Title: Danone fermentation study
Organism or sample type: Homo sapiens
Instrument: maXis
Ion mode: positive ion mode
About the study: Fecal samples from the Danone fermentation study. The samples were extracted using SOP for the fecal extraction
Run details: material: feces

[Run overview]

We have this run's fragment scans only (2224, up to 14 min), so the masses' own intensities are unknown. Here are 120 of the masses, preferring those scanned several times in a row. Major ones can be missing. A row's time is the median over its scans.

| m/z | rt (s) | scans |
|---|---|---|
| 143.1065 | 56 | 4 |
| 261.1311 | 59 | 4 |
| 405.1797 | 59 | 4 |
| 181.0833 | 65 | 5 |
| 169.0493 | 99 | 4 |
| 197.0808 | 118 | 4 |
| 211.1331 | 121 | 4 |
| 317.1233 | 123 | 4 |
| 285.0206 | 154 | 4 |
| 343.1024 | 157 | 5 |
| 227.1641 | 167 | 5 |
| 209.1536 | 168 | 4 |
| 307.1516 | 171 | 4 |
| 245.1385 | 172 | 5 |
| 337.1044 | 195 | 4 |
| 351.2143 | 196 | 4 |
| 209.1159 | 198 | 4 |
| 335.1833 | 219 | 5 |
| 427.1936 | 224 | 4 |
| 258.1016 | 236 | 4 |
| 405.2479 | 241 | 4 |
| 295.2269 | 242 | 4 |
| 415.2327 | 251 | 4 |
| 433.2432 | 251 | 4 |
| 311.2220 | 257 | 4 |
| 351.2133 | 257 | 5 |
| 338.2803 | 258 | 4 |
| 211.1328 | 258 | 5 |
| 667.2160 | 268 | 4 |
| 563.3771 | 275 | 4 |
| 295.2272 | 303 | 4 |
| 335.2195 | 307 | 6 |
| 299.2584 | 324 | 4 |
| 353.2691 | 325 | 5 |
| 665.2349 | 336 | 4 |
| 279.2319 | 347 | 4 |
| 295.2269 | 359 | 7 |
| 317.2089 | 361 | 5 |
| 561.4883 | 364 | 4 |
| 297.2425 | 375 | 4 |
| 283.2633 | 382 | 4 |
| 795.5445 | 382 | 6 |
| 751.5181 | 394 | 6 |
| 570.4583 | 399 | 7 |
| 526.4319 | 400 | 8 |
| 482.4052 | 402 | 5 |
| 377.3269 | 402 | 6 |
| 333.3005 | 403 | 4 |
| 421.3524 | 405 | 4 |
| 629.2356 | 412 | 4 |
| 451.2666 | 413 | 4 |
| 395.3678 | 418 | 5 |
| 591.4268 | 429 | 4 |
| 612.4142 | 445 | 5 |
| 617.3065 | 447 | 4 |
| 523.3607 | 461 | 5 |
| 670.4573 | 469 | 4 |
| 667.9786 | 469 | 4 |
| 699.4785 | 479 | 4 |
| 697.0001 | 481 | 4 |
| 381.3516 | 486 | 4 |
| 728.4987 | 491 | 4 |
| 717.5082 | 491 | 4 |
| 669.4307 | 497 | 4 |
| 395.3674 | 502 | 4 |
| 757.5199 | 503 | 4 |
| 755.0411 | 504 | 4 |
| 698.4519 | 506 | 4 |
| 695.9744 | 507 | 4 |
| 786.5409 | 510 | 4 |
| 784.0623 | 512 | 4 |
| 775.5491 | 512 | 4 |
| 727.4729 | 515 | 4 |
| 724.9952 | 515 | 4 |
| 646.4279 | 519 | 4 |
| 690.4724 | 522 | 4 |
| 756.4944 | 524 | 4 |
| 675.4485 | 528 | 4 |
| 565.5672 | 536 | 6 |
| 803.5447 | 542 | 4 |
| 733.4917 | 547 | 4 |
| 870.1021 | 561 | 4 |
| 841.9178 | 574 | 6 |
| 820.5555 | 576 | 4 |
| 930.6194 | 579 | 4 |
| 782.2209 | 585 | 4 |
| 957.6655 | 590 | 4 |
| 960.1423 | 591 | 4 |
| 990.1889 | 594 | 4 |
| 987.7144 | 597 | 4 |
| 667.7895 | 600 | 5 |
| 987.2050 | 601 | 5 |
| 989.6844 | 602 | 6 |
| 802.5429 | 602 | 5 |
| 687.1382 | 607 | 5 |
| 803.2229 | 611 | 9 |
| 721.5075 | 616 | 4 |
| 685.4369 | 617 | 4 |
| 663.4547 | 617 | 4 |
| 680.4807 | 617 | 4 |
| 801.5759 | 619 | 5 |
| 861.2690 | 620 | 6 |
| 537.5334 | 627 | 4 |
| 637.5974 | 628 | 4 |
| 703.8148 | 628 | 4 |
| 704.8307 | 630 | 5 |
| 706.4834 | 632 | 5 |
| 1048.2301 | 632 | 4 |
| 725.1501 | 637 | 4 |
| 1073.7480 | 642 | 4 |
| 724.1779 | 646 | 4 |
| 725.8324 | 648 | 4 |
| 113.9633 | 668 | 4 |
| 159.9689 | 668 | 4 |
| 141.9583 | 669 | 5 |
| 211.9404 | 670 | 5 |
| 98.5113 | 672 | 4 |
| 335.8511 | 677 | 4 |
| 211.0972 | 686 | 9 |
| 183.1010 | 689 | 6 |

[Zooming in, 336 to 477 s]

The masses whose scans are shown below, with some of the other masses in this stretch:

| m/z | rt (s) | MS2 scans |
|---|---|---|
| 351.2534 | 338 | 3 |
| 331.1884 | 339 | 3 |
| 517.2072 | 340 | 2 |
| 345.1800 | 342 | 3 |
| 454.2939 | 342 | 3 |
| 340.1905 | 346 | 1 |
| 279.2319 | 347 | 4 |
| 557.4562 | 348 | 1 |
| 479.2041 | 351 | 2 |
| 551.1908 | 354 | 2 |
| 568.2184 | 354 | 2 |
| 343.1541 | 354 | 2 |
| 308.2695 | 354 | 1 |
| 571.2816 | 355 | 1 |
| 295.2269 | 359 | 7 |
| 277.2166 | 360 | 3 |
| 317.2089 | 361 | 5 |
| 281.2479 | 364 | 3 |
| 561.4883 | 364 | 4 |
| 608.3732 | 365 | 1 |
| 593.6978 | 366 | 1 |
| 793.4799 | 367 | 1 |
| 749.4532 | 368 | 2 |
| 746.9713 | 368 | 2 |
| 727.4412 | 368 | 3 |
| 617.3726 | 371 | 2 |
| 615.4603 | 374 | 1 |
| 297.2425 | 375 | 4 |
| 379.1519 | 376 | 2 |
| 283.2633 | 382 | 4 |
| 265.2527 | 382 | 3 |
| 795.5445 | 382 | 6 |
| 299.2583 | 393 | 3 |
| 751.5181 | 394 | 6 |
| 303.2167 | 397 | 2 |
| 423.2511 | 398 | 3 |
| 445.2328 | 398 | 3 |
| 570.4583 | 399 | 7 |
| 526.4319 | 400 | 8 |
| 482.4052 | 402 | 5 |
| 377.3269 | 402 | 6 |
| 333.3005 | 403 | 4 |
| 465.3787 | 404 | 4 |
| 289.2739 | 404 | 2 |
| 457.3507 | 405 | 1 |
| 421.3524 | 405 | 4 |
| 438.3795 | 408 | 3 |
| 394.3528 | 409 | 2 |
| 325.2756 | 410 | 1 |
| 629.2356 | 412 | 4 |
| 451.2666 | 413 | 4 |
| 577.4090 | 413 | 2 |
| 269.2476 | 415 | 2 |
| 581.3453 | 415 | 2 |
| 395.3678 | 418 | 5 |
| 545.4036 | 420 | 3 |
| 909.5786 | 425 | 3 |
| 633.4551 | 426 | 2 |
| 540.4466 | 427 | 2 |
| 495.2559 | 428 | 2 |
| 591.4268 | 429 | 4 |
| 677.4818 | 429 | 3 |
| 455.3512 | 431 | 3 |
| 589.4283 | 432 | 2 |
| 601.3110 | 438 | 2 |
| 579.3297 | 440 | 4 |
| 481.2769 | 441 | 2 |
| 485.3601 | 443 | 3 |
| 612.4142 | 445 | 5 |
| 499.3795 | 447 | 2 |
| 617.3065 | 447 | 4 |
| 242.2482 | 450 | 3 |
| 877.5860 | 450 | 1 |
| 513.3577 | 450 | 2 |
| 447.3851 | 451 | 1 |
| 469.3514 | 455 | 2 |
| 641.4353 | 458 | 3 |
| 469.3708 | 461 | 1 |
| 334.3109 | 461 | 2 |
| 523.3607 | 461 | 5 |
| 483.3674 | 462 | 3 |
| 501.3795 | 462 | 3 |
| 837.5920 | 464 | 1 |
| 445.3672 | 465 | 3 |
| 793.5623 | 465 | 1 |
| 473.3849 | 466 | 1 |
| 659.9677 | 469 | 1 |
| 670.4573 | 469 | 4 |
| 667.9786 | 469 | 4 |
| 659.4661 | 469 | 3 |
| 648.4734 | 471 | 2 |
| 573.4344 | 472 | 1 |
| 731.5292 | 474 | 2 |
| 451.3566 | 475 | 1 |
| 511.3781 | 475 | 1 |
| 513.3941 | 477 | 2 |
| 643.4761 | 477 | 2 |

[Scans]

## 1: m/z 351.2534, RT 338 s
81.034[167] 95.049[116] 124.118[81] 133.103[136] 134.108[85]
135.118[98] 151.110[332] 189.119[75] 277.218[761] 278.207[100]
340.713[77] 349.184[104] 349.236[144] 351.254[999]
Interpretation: Best ion formula, uncertain: C21H35O4+.

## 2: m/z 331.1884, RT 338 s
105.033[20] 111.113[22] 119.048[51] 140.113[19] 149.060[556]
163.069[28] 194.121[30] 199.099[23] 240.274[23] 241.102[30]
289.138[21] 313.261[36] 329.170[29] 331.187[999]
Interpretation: Best ion formula, uncertain: C20H27O4+. This scan alone may not settle the call. Confidence 0.87.
Peak formulas, by exact mass:
  119.048 C8H7O+
  149.060 C9H9O2+
  331.187 C20H27O4+ (precursor)

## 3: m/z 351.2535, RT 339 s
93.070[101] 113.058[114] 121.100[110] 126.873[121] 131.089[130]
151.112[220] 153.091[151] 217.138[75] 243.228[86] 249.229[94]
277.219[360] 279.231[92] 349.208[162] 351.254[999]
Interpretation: Best ion formula, uncertain: C21H35O4+.

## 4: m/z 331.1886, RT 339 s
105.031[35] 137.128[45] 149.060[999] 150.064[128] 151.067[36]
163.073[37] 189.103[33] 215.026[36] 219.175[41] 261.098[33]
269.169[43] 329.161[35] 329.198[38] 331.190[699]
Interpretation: Best ion formula, uncertain: C20H27O4+. This scan alone may not settle the call. Confidence 0.87.
Peak formulas, by exact mass:
  149.060 C9H9O2+
  219.175 C15H23O+
  331.190 C20H27O4+ (precursor)

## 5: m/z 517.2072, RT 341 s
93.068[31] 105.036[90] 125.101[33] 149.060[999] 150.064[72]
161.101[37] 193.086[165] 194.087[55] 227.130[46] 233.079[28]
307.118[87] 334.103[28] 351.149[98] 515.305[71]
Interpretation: Best ion formula, uncertain: C27H33O10+. This scan alone may not settle the call. Confidence 0.78.
Peak formulas, by exact mass:
  149.060 C9H9O2+
  193.086 C11H13O3+
  307.118 C16H19O6+

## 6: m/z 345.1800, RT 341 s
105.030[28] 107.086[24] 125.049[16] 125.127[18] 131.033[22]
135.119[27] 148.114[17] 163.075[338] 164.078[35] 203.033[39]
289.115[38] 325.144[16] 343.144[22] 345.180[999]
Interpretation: Ion C19H25N2O4+, likely [M+H]+ of C19H24N2O4; structure open. This scan alone may not settle the call. Confidence 0.77.
Peak formulas, by exact mass:
  105.030 C2H5N2O3+
  107.086 C8H11+
  131.033 C5H7O4+
  163.075 C10H11O2+
  203.033 C11H7O4+
  345.180 C19H25N2O4+ (precursor)

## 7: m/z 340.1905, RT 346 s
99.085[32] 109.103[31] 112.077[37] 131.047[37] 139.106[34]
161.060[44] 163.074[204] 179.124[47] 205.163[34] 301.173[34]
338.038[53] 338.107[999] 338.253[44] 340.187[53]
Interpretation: Best ion formula, uncertain: C21H26NO3+. This scan alone may not settle the call. Some main peaks are unassigned, so the spectrum may be mixed.

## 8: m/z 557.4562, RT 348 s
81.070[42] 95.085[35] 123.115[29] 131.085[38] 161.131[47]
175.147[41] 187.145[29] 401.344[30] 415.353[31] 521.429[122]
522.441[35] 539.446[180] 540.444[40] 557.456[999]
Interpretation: Best ion formula, uncertain: C36H61O4+.

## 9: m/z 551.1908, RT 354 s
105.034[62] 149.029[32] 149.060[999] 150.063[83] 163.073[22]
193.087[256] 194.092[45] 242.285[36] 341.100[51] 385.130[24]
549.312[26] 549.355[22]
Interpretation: Ion C30H31O10+, likely [M+H]+ of C30H30O10; structure open. This scan alone may not settle the call. Confidence 0.79.
Possible structures for C30H30O10 [M+H]+ (probability):
  O=C(OCCOCCOC(=O)c1ccccc1C(=O)OCCOCCOC(=O)c1ccccc1)c1ccccc1 (in silico) (14%)
  not listed (86%)
Peak formulas, by exact mass:
  105.034 C7H5O+
  149.060 C9H9O2+
  341.100 C19H17O6+

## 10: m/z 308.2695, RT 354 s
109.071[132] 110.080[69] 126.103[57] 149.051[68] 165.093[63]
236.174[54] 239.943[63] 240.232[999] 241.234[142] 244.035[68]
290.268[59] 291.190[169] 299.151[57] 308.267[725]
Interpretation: Ion C18H34N3O+, likely [M+H]+ of C18H33N3O; structure open. Confidence 0.81.
Possible structures for C18H33N3O [M+H]+ (probability):
  N-(3-imidazol-1-ylpropyl)dodecanamide, CCCCCCCCCCCC(=O)NCCCn1ccnc1 (43%)
  not listed (57%)
Peak formulas, by exact mass:
  126.103 C6H12N3+
  236.174 C13H22N3O+
  240.232 C15H30NO+
  308.267 C18H34N3O+ (precursor)

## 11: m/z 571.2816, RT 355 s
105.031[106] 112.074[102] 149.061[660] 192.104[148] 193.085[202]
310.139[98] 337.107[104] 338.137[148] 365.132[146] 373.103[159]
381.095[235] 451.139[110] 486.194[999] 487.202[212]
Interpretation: Ion formula C34H39N2O6+; adduct and structure open. This scan alone may not settle the call.

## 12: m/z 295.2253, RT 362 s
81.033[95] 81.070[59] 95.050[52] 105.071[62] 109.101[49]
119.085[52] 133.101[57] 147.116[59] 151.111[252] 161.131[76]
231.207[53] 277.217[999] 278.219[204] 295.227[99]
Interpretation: Ion formula C18H31O3+; adduct and structure open. This scan alone may not settle the call.

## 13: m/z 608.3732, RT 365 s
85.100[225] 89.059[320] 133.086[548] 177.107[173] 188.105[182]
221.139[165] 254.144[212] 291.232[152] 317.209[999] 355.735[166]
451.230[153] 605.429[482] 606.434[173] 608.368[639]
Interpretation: By mass alone: 133.086 C6H13O3+, 89.059 C4H9O2+, 85.100 C6H13+. No confident formula. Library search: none.

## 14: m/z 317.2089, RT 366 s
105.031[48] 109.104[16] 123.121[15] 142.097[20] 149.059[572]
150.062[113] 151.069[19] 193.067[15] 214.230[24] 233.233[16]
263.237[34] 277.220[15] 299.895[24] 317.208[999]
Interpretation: Best ion formula, uncertain: C18H30NaO3+. This scan alone may not settle the call. Confidence 0.84.
Peak formulas, by exact mass:
  105.031 C5H6NaO+
  149.059 C9H9O2+
  317.208 C18H30NaO3+ (precursor)

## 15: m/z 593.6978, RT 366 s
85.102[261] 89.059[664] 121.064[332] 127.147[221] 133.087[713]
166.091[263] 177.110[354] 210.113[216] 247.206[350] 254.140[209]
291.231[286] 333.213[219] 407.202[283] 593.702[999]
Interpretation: By mass alone: 127.147 C9H19+, 89.059 C4H9O2+. No confident formula. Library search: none.

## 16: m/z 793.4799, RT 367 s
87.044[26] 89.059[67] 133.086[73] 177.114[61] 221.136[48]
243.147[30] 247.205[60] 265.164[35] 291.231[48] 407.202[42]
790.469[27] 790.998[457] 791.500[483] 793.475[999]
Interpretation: By mass alone: 133.086 C6H13O3+, 89.059 C4H9O2+, 87.044 C4H7O2+. No confident formula. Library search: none.

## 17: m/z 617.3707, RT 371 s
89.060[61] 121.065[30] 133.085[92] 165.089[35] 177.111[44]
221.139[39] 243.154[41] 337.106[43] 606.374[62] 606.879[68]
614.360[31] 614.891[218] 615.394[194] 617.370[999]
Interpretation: By mass alone: 121.065 C8H9O+, 89.060 C4H9O2+. No confident formula. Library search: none.

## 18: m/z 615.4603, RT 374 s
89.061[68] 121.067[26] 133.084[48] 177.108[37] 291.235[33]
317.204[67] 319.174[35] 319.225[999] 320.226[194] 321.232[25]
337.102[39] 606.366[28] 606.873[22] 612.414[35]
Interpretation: Best ion formula, uncertain: C36H64NaO6+. This scan alone may not settle the call. Confidence 0.84.

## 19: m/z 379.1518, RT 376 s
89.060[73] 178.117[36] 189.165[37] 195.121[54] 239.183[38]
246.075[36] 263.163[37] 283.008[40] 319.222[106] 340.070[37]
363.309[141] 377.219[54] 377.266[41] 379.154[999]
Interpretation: By mass alone: 89.060 C4H9O2+. No confident formula. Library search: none.

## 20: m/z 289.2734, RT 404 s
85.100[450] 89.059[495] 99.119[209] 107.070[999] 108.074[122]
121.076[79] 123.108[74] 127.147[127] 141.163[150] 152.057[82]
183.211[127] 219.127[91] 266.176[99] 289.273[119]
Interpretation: Ion C17H37O3+, likely [M+H]+ of C17H36O3; structure open. This scan alone may not settle the call. Confidence 0.93.
Peak formulas, by exact mass:
  85.100 C6H13+
  107.070 C4H11O3+
  127.147 C9H19+
  141.163 C10H21+
  183.211 C13H27+
  289.273 C17H37O3+ (precursor)

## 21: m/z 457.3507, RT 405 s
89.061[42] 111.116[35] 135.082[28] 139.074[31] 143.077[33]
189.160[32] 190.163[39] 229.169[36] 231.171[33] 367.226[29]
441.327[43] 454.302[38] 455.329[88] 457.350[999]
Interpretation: By mass alone: 111.116 C8H15+. No confident formula. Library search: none.

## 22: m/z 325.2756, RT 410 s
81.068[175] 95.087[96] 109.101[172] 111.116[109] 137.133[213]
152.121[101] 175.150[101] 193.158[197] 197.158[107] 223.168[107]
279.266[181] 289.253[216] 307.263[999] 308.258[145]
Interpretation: Ion formula C20H37O3+; adduct and structure open. This scan alone may not settle the call. Confidence 0.93.
Possible structures for C20H36O3 [M+H]+ (probability):
  CC(CCC1C(C)(O)CCC2C(C)(C)CCCC21C)CC(=O)O (9%)
  not listed (91%)
Peak formulas, by exact mass:
  109.101 C8H13+
  111.116 C8H15+
  193.158 C13H21O+
  223.168 C14H23O2+
  279.266 C19H35O+
  289.253 C20H33O+
  307.263 C20H35O2+

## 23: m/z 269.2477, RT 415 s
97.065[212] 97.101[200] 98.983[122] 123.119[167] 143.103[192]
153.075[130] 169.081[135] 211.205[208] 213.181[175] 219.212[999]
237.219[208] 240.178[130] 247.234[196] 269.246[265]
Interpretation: Best ion formula, uncertain: C17H33O2+.

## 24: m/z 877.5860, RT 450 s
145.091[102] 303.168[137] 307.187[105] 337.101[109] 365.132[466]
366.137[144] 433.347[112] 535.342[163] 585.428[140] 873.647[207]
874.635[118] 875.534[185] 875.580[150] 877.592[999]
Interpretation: No confident formula. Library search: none.

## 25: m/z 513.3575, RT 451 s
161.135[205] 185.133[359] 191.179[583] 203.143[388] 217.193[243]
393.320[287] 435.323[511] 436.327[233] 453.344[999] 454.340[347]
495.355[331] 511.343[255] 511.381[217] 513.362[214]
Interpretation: Ion formula C32H49O5+; adduct and structure open.

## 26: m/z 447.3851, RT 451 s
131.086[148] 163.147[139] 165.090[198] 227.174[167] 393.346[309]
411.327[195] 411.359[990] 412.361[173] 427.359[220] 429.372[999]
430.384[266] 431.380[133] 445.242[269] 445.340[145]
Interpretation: Ion formula C29H51O3+; adduct and structure open. This scan alone may not settle the call. Confidence 0.95.
Possible structures for C29H50O3 [M+H]+ (probability):
  CCC(CCC(C)C1CCC2C3CC(=O)C4(O)CC(O)CCC4(C)C3CCC12C)C(C)C (9%)
  C=C(CCCC(C)C1CCC2C3CCC4(O)CC(O)CC(O)C4(C)C3CCC12C)C(C)C (5%)
  Nebrosteroid M, C=C(CCC(C)C1CCC2C1(C)CC(O)C1C3(C)CCC(O)C(C)C3CCC21O)C(C)C (4%)
  not listed (82%)
Peak formulas, by exact mass:
  131.086 C10H11+
  163.147 C12H19+
  165.090 C10H13O2+
  411.359 C29H47O+
  429.372 C29H49O2+

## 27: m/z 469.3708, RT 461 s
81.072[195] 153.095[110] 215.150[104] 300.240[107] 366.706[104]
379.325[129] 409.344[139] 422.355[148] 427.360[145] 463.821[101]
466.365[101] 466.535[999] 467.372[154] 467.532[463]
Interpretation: Losses from the precursor: C2H2O to 427.360. No confident formula. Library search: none.

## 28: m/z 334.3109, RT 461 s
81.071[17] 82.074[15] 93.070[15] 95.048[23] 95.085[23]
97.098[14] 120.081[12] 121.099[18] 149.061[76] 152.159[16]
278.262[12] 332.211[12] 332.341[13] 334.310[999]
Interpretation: Best ion formula, uncertain: C22H40NO+.

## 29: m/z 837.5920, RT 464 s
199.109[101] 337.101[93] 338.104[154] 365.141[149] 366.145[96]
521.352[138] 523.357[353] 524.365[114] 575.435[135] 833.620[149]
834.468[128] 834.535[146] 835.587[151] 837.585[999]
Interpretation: No confident formula. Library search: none.

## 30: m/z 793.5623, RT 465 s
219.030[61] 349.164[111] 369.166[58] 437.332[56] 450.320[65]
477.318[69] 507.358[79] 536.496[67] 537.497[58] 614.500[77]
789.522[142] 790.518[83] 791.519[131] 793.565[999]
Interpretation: Best ion formula, uncertain: C40H82NaO13+. Another ion of the same compound would help confirm this.

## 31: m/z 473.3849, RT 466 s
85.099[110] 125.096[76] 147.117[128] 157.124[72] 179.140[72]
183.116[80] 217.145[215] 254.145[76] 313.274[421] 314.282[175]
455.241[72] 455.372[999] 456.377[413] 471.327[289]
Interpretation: Best ion formula, uncertain: C27H53O6+.
Peak formulas, by exact mass:
  125.096 C8H13O+
  147.117 C11H15+
  183.116 C14H15+
  313.274 C19H37O3+
  455.372 C27H51O5+

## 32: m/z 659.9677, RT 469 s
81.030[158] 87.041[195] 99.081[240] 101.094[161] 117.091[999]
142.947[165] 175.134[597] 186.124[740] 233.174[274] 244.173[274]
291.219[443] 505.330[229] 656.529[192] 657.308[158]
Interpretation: By mass alone: 117.091 C6H13O2+. No confident formula. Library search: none.

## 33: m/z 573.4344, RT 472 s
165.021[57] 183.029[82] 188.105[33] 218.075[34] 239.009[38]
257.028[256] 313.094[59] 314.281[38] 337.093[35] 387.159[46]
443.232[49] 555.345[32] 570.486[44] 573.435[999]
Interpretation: Best ion formula, uncertain: C32H61O8+. This scan alone may not settle the call.

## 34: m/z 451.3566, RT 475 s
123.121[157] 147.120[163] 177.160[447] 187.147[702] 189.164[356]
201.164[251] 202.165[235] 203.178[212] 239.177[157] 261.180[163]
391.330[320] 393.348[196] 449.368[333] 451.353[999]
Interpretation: Ion formula C31H47O2+; adduct and structure open.

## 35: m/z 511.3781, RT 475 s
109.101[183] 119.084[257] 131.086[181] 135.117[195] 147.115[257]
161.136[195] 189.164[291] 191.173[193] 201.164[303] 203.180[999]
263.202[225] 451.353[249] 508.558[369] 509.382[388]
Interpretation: Best ion formula, uncertain: C33H51O4+.

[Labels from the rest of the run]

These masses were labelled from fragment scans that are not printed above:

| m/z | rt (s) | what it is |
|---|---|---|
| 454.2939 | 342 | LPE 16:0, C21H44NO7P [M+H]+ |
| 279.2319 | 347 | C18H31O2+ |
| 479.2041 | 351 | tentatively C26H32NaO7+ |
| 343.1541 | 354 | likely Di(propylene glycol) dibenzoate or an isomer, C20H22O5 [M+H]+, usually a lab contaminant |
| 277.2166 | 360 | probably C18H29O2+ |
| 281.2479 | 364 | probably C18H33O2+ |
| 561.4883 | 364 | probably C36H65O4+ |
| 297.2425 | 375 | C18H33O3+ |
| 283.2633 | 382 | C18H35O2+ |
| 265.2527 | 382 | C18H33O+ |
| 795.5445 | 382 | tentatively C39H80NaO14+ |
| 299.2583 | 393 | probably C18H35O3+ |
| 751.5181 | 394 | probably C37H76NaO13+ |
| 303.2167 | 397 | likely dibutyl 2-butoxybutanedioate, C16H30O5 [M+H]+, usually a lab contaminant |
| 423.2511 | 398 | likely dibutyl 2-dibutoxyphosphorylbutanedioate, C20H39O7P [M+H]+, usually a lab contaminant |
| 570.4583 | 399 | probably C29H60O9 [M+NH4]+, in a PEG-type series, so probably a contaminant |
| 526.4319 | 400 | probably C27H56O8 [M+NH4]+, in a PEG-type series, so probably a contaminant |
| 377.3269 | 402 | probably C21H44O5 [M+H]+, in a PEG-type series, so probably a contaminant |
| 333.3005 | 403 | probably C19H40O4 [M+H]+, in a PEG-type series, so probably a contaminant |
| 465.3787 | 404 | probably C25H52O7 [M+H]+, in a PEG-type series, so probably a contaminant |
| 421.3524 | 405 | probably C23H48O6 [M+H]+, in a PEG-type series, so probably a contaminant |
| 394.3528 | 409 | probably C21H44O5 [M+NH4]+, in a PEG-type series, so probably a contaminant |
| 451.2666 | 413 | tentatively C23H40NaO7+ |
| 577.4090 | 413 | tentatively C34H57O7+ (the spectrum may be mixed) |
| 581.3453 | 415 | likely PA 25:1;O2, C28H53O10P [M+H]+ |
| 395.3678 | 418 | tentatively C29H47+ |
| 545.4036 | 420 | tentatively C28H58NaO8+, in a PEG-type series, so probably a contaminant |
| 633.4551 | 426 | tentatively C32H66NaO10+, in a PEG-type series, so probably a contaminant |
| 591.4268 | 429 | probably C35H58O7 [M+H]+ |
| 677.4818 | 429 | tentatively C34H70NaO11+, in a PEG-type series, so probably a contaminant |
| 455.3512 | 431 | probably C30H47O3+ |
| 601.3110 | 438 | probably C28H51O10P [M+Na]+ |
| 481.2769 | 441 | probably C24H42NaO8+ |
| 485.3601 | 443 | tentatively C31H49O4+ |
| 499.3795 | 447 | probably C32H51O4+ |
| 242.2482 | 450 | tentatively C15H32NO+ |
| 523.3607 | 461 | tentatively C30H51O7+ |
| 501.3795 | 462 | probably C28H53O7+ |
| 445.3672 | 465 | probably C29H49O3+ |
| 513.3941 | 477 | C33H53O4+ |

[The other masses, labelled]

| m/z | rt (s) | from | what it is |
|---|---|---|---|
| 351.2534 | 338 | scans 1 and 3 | tentatively C21H35O4+ |
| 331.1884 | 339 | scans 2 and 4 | tentatively C20H27O4+ |
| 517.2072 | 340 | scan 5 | tentatively C27H33O10+ |
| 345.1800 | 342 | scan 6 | probably C19H24N2O4 [M+H]+ |
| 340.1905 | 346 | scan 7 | tentatively C21H26NO3+ (the spectrum may be mixed) |
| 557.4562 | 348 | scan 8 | tentatively C36H61O4+ |
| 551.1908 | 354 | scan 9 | probably C30H30O10 [M+H]+ |
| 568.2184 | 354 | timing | probably [M+NH4]+ of the molecule that gives 551.1908 (C30H30O10) |
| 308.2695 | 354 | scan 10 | probably C18H33N3O [M+H]+ |
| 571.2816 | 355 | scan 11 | probably C34H39N2O6+ |
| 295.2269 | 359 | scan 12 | probably C18H31O3+ |
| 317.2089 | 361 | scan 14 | tentatively C18H30NaO3+ |
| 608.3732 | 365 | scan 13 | unknown |
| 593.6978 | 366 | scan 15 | unknown |
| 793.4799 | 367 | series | likely an ethoxylated polymer, one of a series 44.026 Da apart in neutral mass |
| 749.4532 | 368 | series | likely an ethoxylated polymer, one of a series 44.026 Da apart in neutral mass |
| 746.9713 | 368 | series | likely an ethoxylated polymer, one of a series 44.026 Da apart in neutral mass |
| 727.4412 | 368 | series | likely an ethoxylated polymer, one of a series 44.026 Da apart in neutral mass |
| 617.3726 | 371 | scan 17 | unknown |
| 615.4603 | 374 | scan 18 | tentatively C36H64NaO6+ |
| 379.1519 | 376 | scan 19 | unknown |
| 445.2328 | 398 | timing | probably [M+Na]+ of the molecule that gives 423.2511 (likely dibutyl 2-dibutoxyphosphorylbutanedioate), usually a lab contaminant |
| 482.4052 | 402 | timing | probably [M+NH4]+ of the molecule that gives 465.3787 (C25H52O7), in a PEG-type series, so probably a contaminant |
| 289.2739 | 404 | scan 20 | probably C17H36O3 [M+H]+, in a PEG-type series, so probably a contaminant |
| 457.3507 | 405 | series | likely an ethoxylated polymer, one of a series 44.026 Da apart in neutral mass |
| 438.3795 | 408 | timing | probably [M+NH4]+ of the molecule that gives 421.3524 (C23H48O6), in a PEG-type series, so probably a contaminant |
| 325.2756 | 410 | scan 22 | probably C20H37O3+ |
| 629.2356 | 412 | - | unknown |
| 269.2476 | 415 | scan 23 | tentatively C17H33O2+ |
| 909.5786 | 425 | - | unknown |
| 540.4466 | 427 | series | likely an ethoxylated polymer, one of a series 44.026 Da apart in neutral mass |
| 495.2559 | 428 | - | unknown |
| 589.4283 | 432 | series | likely an ethoxylated polymer, one of a series 44.026 Da apart in neutral mass |
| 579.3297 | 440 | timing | probably [M+H]+ of the molecule that gives 601.3110 (C28H51O10P) |
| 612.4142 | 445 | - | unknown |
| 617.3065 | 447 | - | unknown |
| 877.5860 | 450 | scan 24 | unknown |
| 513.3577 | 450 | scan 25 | probably C32H49O5+ |
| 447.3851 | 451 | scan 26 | probably C29H51O3+ |
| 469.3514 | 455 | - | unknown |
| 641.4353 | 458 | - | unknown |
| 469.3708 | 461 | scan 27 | unknown |
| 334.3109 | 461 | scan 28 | tentatively C22H40NO+ |
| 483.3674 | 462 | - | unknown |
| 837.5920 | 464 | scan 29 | unknown |
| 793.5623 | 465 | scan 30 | tentatively C40H82NaO13+ |
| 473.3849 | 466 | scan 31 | tentatively C27H53O6+ |
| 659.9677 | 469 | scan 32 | unknown |
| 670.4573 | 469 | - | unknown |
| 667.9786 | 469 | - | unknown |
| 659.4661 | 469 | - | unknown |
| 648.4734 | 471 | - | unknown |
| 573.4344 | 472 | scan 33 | tentatively C32H61O8+ |
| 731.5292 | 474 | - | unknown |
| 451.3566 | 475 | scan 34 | probably C31H47O2+ |
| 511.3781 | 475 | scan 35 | tentatively C33H51O4+ |
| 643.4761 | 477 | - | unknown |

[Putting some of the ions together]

- At 354 s, 2 masses probably come from one molecule, C30H30O10: 551.1908 [M+H]+ and 568.2184 [M+NH4]+.
- At 398 s, 2 masses probably come from one molecule, likely dibutyl 2-dibutoxyphosphorylbutanedioate (C20H39O7P), usually a lab contaminant: 423.2511 [M+H]+ and 445.2328 [M+Na]+.
- At 404 s, 2 masses probably come from one molecule, C25H52O7, in a PEG-type series, so probably a contaminant: 465.3787 [M+H]+ and 482.4052 [M+NH4]+.
- At 405 s, 2 masses probably come from one molecule, C23H48O6, in a PEG-type series, so probably a contaminant: 421.3524 [M+H]+ and 438.3795 [M+NH4]+.
- At 438 s, 2 masses probably come from one molecule, C28H51O10P: 601.3110 [M+Na]+ and 579.3297 [M+H]+.